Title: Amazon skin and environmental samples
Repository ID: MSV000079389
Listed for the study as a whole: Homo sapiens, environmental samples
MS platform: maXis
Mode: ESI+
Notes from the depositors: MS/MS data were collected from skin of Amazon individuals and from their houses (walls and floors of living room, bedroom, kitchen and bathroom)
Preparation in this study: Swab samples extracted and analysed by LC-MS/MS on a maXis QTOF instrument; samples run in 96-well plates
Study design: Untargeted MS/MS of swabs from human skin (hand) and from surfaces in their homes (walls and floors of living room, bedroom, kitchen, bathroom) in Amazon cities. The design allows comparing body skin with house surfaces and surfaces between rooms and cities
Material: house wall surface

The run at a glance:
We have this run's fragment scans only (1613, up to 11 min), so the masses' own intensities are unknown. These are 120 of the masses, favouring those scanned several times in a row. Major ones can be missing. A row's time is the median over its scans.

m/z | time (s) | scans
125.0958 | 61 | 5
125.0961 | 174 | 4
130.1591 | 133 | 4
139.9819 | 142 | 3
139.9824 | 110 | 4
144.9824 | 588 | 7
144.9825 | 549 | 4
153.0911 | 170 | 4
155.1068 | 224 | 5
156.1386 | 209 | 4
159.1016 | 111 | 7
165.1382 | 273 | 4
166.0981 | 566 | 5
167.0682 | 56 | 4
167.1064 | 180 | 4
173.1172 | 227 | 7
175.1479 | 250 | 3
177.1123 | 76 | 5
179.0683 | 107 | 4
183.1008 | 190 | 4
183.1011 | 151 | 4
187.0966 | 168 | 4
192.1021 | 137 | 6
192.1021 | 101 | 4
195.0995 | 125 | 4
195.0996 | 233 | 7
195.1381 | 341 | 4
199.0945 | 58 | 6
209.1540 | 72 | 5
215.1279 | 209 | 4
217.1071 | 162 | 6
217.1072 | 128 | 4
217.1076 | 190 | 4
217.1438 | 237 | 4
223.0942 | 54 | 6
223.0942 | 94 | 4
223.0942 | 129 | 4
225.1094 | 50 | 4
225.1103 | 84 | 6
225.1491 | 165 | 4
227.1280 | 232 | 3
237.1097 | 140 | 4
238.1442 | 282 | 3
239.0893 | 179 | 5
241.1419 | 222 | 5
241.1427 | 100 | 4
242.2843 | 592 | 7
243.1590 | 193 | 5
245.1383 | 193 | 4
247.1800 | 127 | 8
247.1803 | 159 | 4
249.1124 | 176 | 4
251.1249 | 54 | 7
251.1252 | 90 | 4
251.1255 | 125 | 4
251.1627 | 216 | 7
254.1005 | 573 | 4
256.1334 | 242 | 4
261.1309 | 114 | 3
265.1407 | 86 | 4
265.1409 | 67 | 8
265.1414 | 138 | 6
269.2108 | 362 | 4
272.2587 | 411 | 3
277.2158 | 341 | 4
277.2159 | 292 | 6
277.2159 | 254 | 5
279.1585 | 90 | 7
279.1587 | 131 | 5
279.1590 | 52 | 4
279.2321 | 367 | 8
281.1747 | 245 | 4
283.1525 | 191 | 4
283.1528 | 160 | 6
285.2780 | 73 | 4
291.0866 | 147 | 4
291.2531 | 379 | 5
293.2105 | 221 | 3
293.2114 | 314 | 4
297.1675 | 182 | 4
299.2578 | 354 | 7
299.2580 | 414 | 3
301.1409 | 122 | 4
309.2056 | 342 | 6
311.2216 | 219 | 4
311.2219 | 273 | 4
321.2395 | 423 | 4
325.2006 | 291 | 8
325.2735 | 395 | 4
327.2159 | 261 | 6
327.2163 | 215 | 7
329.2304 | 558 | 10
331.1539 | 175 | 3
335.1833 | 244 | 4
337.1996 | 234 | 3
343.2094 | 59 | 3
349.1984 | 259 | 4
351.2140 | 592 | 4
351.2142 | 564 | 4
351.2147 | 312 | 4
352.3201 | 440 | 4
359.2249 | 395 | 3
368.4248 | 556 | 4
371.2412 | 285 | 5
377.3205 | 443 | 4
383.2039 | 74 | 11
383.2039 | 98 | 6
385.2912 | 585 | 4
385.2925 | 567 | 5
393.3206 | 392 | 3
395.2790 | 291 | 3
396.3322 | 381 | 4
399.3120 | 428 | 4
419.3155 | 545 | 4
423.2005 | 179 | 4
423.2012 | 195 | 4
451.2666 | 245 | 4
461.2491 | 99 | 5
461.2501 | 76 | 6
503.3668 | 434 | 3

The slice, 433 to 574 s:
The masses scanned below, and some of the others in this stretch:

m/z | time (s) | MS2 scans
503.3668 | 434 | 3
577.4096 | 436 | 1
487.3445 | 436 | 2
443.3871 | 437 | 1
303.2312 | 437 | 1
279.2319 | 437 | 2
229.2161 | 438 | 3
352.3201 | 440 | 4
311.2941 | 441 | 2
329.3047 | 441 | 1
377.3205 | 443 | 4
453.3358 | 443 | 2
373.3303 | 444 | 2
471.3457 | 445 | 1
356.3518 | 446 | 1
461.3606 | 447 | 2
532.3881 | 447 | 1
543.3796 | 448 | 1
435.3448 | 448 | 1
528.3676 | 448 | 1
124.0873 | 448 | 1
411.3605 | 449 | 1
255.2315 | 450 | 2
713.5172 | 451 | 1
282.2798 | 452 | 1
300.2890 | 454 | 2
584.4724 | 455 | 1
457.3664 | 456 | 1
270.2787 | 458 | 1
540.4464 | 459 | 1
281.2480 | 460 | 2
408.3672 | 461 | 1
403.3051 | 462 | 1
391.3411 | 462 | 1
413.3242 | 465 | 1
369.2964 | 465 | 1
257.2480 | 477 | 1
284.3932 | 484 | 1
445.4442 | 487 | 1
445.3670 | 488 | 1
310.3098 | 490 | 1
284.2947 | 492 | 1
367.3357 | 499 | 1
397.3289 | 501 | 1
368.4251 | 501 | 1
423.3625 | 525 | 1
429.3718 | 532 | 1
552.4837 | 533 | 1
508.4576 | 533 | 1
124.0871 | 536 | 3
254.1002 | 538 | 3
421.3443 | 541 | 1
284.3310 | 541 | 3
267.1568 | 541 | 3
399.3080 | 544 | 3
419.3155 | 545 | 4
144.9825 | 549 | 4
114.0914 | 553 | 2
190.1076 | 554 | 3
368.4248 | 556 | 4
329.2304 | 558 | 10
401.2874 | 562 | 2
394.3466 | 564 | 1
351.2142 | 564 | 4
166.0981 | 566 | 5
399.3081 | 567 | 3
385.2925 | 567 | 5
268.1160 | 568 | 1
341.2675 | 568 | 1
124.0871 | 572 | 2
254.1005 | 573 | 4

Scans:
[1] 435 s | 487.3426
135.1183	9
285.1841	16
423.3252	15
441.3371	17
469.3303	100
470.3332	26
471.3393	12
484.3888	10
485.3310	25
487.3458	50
Composition C30H47O5+; not identified further.
Candidates for C30H46O5 [M+H]+, with the chance of each:
  Quillaic acid, CC1(C)CCC2(C(=O)O)C(O)CC3(C)C(=CCC4C5(C)CCC(O)C(C)(C=O)C5CCC43C)C2C1 (9%)
  actinidic acid, C=C1CCC2(C(=O)O)CCC3(C)C(=CCC4C5(C)CC(O)C(O)C(C)(CO)C5CCC43C)C2C1C (5%)
  CC1CCC2(C(=O)O)CCC3(C)C(=CCC4C5(C)CC(=O)C(O)C(C)(CO)C5CCC43C)C2C1C (4%)
  something else (82%)
Peak assignments:
  487.3458: C30H47O5+ precursor
  469.3303: C30H45O4+ loss of H2O
  441.3371: C29H45O3+ loss of CH2O2
  423.3252: C29H43O2+ loss of CH2O2 + H2O
  285.1841: C19H25O2+

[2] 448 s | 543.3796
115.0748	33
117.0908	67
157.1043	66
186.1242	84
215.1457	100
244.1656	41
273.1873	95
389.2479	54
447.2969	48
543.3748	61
No confident formula. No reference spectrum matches.

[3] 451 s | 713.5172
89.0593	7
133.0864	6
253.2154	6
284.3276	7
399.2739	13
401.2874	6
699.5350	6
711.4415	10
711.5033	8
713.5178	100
Fragments with one fitting formula: 133.0864 C6H13O3+, 89.0593 C4H9O2+. No confident formula. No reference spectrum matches.

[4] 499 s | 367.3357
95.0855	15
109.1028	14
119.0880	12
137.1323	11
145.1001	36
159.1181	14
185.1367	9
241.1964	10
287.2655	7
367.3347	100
Composition C27H43+; not identified further.

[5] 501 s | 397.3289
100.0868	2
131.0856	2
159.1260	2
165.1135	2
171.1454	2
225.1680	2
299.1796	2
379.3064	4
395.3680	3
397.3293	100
Best ion formula, uncertain: C22H46NaO4+. Another ion of the same compound would help confirm this.

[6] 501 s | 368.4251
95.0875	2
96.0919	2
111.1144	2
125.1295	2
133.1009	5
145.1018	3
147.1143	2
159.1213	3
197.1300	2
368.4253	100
Fragments with one fitting formula: 145.1018 C11H13+, 133.1009 C10H13+. No confident formula. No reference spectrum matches.

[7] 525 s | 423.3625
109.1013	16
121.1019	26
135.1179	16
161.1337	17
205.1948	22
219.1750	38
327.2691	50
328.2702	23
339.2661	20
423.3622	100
C30H47O+; most likely C30H46O as [M+H]+. No structure assigned.
Peak assignments:
  423.3622: C30H47O+ precursor
  339.2661: C24H35O+ loss of C6H12
  327.2691: C23H35O+ loss of C7H12
  219.1750: C15H23O+
  205.1948: C15H25+
  121.1019: C9H13+
  109.1013: C8H13+

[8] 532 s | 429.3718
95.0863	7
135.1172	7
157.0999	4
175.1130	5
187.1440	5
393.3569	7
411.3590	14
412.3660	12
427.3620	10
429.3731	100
Best ion formula, uncertain: C29H49O2+. This scan alone may not settle the call.

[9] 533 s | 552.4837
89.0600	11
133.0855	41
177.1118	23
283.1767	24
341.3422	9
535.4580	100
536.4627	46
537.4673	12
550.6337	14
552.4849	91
C30H66NO7+; most likely C30H62O7 as [M+NH4]+. No structure assigned.
Candidates for C30H62O7 [M+NH4]+, with the chance of each:
  CCCCCCCCCCCCCCCCCCOCCOCCOCCOCCOCCOCCO (49%)
  something else (51%)
Peak assignments:
  552.4849: C30H66NO7+ precursor
  535.4580: C30H63O7+ loss of NH3
  283.1767: C12H27O7+

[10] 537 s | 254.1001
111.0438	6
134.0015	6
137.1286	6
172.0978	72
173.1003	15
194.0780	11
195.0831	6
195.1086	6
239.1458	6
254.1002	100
Best ion formula, uncertain: C10H17NNaO5+.
Candidates for C10H17NO5 [M+Na]+, with the chance of each:
  2-[acetyl(2-acetyloxyethyl)amino]ethyl acetate, CC(=O)OCCN(CCOC(C)=O)C(C)=O (46%)
  something else (54%)
Peak assignments:
  254.1002: C10H17NNaO5+ precursor
  194.0780: C8H13NNaO3+ loss of C2H4O2
  172.0978: C8H14NO3+ loss of C2H3NaO2
  111.0438: C6H7O2+

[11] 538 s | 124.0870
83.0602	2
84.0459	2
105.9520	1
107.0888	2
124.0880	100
Composition C6H10N3+; not identified further.

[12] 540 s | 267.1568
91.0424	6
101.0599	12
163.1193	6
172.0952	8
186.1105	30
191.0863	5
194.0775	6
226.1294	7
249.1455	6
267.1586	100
Precursor loses H2O to 249.1455. No confident formula. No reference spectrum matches.

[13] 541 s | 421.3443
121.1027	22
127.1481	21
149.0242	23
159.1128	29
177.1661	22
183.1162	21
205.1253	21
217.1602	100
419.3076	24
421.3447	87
Best ion formula, uncertain: C30H45O+. This scan alone may not settle the call.

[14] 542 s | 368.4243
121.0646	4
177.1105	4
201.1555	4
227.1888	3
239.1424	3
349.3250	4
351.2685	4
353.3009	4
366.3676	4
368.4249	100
Best ion formula, uncertain: C25H54N+. This scan alone may not settle the call.

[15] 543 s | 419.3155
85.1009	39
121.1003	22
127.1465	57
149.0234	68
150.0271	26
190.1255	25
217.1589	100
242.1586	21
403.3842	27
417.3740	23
Composition C26H43O4+; not identified further. Much of the strong signal is not assigned to this ion.

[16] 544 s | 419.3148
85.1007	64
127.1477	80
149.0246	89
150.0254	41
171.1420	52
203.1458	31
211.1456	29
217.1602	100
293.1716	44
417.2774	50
Composition C26H43O4+; not identified further. This scan alone may not settle the call. Much of the strong signal is not assigned to this ion.

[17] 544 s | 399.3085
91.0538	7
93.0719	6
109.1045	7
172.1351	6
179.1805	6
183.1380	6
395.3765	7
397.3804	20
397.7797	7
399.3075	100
Fragments with one fitting formula: 91.0538 C7H7+. No confident formula. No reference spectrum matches.

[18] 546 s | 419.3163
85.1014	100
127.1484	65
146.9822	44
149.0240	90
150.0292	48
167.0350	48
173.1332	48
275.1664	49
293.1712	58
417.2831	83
Composition C26H43O4+; not identified further. Much of the strong signal is not assigned to this ion.

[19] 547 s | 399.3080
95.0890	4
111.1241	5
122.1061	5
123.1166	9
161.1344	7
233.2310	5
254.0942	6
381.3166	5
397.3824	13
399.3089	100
Fragments with one fitting formula: 123.1166 C9H15+. No confident formula. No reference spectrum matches.

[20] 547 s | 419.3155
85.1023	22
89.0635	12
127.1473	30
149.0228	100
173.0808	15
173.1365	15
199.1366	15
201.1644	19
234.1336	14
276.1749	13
C26H43O4+; most likely C26H42O4 as [M+H]+. No structure assigned.

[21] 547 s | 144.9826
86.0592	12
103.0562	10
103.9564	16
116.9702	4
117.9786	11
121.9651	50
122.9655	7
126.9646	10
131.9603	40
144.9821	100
Reads as inorganic or metal-containing ion.

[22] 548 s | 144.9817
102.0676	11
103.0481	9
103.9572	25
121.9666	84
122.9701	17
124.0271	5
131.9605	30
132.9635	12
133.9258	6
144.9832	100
Reads as inorganic or metal-containing ion.

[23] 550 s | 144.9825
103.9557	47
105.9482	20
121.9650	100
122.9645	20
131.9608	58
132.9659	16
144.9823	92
Probably not a sample metabolite as such: iron adduct ion, FeC3H7NO2+.

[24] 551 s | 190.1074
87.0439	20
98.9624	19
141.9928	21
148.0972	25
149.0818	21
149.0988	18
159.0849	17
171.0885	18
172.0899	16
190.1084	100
Best ion formula, uncertain: C8H16NO4+.

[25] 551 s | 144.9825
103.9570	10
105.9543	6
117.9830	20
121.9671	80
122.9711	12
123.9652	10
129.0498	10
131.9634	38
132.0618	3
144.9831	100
Reads as inorganic or metal-containing ion.

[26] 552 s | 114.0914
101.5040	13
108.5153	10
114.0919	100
Composition C6H12NO+; not identified further. This scan alone may not settle the call.

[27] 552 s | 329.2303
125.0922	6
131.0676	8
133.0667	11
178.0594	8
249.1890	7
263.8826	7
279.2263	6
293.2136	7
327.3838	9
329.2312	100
Best ion formula, uncertain: C18H33O5+. This spectrum alone may not be enough to confirm it.

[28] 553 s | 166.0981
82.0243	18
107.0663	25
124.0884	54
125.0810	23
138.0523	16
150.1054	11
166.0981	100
Best ion formula, uncertain: C8H12N3O+. This scan alone may not settle the call.

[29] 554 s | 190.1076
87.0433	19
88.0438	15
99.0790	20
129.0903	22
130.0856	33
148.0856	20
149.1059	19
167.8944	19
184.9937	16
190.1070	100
Best ion formula, uncertain: C8H16NO4+.

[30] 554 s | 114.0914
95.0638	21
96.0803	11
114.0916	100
Composition C6H12NO+; not identified further.

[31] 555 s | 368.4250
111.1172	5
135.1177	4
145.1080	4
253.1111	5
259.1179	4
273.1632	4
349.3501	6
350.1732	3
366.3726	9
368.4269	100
Best ion formula, uncertain: C25H54N+.

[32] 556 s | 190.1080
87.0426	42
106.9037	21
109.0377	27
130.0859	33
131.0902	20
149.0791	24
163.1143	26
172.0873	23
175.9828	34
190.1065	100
Best ion formula, uncertain: C8H16NO4+.

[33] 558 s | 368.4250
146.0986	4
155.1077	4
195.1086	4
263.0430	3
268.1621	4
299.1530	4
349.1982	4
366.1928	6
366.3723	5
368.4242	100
Best ion formula, uncertain: C25H54N+.

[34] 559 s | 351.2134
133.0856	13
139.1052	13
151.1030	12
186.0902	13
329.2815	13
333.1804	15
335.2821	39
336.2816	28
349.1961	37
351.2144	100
Best ion formula, uncertain: C18H32NaO5+. This spectrum alone may not be enough to confirm it.

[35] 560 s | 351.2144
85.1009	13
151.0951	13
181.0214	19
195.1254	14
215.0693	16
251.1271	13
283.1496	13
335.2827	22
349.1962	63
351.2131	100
Fragments with one fitting formula: 85.1009 C6H13+. No confident formula. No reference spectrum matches.

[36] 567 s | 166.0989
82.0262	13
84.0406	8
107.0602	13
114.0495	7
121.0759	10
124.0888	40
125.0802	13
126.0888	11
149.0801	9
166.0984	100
Precursor loses C2H2O to 124.0888. Fragments with one fitting formula: 121.0759 C7H9N2+, 107.0602 C6H7N2+. No confident formula. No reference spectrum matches.

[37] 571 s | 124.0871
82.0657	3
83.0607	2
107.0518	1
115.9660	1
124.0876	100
Composition C6H10N3+; not identified further.
Peak assignments:
  124.0876: C6H10N3+ precursor
  83.0607: C4H7N2+ loss of C2H3N
  82.0657: C5H8N+ loss of CH2N2

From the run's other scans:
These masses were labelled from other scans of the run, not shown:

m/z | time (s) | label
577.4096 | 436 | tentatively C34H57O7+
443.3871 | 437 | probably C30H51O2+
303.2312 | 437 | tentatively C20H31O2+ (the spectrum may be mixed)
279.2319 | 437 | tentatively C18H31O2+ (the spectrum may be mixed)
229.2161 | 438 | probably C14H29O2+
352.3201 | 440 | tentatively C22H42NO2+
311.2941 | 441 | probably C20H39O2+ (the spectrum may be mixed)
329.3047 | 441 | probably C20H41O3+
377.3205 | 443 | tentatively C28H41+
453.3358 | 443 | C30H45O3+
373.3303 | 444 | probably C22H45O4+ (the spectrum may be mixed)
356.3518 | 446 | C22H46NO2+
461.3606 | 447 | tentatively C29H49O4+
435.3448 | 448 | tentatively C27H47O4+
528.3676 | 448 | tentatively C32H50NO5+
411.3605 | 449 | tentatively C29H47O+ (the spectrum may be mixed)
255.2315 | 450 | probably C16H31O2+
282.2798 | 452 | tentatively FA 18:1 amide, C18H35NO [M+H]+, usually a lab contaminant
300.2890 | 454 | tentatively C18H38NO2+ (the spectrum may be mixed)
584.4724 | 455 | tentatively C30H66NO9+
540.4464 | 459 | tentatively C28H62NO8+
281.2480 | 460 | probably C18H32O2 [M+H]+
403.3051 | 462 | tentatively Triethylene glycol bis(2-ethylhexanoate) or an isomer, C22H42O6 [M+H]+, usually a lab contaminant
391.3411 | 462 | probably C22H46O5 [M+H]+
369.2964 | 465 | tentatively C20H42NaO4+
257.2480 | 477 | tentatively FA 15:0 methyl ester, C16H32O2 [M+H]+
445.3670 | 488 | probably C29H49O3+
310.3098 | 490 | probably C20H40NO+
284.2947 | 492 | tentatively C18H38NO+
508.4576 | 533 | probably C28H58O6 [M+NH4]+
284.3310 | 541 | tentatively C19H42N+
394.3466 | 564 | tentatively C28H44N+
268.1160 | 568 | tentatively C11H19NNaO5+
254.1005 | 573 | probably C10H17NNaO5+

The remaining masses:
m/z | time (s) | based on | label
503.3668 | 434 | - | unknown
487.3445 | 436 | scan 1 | C30H47O5+
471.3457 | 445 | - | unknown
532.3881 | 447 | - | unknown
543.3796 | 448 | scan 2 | unknown
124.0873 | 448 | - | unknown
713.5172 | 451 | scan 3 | unknown
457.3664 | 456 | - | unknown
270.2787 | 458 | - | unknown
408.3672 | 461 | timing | probably [M+NH4]+ of the molecule that gives 391.3411 (C22H46O5)
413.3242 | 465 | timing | probably [M+Na]+ of the molecule that gives 391.3411 (C22H46O5)
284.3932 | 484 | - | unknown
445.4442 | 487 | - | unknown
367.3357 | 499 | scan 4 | probably C27H43+
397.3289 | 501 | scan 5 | tentatively C22H46NaO4+
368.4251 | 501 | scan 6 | unknown
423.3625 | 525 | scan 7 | probably C30H46O [M+H]+
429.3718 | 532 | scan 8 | tentatively C29H49O2+
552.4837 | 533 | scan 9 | probably C30H62O7 [M+NH4]+
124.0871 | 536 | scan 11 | probably C6H10N3+
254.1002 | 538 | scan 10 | tentatively C10H17NNaO5+
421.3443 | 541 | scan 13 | tentatively C30H45O+
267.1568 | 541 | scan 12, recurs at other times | unknown (perhaps background, or a peak's tail)
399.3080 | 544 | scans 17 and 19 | unknown
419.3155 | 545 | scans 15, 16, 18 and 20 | probably C26H42O4 [M+H]+
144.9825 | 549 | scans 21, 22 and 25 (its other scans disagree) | probably an inorganic or metal-containing ion
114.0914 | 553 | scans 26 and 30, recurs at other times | probably C6H12NO+ (perhaps background, or a peak's tail)
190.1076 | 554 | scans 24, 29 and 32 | tentatively C8H16NO4+
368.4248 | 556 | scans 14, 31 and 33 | tentatively C25H54N+
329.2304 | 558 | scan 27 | tentatively C18H33O5+
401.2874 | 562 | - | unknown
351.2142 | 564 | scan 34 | tentatively C18H32NaO5+
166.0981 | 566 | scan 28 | tentatively C8H12N3O+
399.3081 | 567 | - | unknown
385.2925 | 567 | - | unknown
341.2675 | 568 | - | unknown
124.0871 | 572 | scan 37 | C6H10N3+

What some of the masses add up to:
- At 462 s, 3 masses probably come from one molecule, C22H46O5: 391.3411 [M+H]+, 413.3242 [M+Na]+ and 408.3672 [M+NH4]+.